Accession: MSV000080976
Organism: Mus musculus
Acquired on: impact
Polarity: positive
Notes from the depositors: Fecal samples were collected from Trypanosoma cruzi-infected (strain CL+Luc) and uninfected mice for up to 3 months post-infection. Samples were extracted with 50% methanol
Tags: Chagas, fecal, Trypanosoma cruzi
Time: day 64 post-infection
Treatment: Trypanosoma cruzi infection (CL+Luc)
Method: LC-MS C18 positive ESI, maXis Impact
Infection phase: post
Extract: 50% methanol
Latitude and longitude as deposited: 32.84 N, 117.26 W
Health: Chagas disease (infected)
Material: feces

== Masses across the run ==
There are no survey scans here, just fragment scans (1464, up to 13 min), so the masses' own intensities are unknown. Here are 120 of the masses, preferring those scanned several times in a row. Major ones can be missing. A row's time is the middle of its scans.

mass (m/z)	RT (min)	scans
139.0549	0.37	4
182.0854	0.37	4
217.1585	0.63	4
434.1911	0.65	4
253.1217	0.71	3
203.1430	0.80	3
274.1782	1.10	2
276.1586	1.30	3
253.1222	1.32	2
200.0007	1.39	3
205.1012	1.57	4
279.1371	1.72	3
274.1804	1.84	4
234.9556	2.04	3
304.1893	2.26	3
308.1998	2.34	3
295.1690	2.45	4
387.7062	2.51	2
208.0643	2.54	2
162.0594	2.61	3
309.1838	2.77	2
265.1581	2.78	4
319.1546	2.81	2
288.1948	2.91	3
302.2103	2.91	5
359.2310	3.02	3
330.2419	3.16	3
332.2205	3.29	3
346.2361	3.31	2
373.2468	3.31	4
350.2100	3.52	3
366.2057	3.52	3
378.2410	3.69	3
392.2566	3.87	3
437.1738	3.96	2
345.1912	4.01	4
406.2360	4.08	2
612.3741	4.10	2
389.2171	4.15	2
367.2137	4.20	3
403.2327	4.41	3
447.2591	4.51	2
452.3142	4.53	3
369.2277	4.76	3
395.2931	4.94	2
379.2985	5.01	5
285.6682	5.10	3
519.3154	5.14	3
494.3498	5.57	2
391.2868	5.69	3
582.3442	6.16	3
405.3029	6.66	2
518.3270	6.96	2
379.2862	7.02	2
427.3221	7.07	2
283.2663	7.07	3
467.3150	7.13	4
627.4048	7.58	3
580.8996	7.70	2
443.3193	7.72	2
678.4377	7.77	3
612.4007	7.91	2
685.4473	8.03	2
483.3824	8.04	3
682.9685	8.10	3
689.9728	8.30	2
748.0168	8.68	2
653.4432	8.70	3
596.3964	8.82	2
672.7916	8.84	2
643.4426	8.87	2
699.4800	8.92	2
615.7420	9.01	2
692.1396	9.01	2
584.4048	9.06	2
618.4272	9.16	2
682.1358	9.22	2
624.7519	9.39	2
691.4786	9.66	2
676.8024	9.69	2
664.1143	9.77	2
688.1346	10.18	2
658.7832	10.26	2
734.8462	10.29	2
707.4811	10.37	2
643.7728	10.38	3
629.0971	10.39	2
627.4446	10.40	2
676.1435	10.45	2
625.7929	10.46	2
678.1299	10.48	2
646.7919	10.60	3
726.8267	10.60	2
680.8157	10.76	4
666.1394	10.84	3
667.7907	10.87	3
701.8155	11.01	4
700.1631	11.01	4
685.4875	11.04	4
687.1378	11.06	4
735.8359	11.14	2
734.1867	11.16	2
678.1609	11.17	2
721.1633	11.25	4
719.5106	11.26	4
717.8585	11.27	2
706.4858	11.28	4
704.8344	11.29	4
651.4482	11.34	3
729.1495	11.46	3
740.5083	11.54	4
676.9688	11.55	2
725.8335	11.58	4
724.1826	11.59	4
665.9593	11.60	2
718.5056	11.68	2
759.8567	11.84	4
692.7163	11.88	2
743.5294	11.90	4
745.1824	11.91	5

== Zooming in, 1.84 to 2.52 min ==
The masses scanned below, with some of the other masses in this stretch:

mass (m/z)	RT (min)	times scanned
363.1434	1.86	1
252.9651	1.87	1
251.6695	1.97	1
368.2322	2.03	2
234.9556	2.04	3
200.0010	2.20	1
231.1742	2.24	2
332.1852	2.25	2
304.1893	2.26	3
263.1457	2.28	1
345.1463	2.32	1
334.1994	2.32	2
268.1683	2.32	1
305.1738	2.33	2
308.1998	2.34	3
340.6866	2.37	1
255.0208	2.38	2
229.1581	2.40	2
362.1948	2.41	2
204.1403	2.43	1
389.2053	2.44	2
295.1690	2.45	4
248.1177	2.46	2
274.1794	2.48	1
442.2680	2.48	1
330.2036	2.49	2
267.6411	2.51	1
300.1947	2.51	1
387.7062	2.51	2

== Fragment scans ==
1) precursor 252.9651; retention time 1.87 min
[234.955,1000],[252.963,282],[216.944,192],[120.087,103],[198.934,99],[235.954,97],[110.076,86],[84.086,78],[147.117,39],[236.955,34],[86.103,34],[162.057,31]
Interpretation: Reads as inorganic or metal-containing ion.

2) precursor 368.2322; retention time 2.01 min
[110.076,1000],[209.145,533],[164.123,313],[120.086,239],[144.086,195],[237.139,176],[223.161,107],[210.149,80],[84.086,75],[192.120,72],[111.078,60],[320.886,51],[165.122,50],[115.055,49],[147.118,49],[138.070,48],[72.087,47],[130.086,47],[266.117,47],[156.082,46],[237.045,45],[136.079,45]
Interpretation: Ion formula C17H30N5O4+; adduct and structure open. Much of the strong signal is not assigned to this ion.

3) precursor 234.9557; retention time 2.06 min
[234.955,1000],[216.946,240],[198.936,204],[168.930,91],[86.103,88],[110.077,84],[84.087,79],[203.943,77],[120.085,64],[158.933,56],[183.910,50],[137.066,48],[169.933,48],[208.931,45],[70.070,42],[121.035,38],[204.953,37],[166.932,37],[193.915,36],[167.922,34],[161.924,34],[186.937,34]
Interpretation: Reads as inorganic or metal-containing ion.

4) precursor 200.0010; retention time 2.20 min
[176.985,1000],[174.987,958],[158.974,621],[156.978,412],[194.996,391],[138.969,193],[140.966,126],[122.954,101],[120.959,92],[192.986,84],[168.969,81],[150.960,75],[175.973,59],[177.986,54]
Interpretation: Reads as inorganic or metal-containing ion.

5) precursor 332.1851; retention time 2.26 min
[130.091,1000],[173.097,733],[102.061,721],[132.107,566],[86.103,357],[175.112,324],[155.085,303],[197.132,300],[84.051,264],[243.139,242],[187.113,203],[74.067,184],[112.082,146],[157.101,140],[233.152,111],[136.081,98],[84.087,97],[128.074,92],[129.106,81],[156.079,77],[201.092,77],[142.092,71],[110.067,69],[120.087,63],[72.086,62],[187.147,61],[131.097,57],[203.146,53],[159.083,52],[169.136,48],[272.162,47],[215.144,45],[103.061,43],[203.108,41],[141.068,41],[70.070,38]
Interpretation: Likely formula C14H25N3O6 ([M+H]+, ion C14H26N3O6+). Much of the strong signal is not assigned to this ion.

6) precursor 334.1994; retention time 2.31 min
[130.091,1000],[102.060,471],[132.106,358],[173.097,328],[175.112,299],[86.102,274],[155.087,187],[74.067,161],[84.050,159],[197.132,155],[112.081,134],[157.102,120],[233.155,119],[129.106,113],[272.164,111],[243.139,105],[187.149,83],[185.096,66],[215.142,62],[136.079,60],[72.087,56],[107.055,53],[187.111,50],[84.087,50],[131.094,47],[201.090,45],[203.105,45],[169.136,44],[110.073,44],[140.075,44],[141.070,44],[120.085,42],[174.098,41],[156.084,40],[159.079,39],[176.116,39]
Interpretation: No confident formula. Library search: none.

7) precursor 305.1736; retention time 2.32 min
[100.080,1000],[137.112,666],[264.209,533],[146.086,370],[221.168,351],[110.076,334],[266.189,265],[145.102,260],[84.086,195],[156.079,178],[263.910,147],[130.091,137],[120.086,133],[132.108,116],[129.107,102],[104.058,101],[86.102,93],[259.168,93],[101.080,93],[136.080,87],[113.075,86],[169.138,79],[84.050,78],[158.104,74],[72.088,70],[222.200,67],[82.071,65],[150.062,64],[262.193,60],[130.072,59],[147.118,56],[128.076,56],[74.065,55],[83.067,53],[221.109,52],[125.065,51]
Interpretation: Ion formula probably C13H25N2O6+. A better scan would help confirm this. Much of the strong signal is not assigned to this ion.

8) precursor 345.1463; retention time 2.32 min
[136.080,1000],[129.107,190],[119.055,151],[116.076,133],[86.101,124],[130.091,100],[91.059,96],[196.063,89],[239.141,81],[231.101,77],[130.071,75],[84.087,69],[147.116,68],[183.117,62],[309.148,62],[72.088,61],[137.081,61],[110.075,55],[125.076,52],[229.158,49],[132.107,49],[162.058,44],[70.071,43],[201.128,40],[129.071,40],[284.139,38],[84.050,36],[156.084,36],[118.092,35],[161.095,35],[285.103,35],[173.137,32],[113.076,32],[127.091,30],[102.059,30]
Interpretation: Ion formula probably C18H21N2O5+. A better scan would help confirm this. Much of the strong signal is not assigned to this ion.

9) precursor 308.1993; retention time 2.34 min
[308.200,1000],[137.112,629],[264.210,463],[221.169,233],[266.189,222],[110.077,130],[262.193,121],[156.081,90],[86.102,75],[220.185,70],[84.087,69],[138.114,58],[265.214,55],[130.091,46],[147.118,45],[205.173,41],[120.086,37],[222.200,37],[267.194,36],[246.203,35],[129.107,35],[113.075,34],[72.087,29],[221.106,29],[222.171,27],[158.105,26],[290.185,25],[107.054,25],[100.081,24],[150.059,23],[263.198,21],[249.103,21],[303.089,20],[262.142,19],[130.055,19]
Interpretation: Ion formula probably C16H26N3O3+. A better scan would help confirm this.

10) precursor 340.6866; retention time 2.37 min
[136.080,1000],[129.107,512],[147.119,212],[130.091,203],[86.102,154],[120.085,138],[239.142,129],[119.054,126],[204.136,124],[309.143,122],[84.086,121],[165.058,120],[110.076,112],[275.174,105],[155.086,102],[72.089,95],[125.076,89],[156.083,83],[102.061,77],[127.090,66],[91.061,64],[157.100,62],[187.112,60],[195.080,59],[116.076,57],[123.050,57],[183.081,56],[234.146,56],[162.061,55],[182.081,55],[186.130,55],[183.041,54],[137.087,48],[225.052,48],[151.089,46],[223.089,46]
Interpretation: No confident formula. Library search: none.

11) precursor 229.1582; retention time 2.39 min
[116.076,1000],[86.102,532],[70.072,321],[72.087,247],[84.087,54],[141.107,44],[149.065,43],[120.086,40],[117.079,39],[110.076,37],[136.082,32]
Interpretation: Ion formula probably C16H21O+. May be an in-source fragment. Much of the strong signal is not assigned to this ion.

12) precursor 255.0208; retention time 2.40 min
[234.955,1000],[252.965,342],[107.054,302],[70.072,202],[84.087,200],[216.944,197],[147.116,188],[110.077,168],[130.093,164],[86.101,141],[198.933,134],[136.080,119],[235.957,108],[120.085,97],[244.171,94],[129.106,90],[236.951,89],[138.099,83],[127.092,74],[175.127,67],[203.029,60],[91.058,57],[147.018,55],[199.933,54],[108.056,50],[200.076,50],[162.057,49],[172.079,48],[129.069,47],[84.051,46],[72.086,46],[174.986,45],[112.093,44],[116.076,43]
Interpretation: Reads as inorganic or metal-containing ion.

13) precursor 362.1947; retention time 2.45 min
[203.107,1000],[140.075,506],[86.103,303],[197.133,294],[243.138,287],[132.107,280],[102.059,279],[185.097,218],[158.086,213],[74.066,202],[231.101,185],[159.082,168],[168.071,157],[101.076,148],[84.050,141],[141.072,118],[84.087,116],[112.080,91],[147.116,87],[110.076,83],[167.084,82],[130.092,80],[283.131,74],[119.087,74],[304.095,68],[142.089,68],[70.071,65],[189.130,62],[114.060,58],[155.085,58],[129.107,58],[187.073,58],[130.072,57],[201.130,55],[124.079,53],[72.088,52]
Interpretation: Likely formula C15H27N3O7 ([M+H]+, ion C15H28N3O7+).

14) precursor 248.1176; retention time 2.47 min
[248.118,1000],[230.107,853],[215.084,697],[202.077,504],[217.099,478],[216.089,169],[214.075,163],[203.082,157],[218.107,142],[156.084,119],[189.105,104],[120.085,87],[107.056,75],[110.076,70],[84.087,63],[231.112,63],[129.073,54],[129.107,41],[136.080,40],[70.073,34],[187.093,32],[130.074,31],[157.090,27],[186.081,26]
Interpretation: Losses from the precursor: H2O to 230.107, CH2O to 218.107, C2H6O to 202.077. No confident formula. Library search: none.

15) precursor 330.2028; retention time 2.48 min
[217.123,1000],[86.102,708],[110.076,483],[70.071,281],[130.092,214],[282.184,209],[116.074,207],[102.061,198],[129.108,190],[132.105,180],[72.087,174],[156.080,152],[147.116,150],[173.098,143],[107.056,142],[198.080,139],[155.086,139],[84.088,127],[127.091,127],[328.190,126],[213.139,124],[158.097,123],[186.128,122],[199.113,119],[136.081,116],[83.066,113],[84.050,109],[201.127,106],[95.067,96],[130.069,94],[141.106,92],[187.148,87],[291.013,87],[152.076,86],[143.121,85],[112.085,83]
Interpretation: Likely formula C15H27N3O5 ([M+H]+, ion C15H28N3O5+). Much of the strong signal is not assigned to this ion.

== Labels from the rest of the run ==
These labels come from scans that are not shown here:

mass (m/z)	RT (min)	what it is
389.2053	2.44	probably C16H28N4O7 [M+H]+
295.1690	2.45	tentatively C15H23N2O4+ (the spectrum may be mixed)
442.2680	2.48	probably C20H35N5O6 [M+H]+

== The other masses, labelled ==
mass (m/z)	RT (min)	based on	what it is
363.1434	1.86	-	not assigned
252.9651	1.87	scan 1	probably an inorganic or metal-containing ion
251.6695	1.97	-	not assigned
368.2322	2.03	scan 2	probably C17H30N5O4+ (the spectrum may be mixed)
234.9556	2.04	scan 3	probably an inorganic or metal-containing ion
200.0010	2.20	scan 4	probably an inorganic or metal-containing ion
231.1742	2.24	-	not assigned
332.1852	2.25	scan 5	probably C14H25N3O6 [M+H]+ (the spectrum may be mixed)
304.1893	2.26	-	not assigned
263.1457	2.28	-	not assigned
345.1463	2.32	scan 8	tentatively C18H21N2O5+ (the spectrum may be mixed)
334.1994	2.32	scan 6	not assigned
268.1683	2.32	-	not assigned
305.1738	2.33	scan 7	tentatively C13H25N2O6+ (the spectrum may be mixed)
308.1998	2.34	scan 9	tentatively C16H26N3O3+
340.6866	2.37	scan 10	not assigned
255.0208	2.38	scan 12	probably an inorganic or metal-containing ion
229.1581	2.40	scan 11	tentatively C16H21O+ (the spectrum may be mixed)
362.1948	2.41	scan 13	probably C15H27N3O7 [M+H]+
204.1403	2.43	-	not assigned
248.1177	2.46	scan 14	not assigned
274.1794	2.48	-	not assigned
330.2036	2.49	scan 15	probably C15H27N3O5 [M+H]+ (the spectrum may be mixed)
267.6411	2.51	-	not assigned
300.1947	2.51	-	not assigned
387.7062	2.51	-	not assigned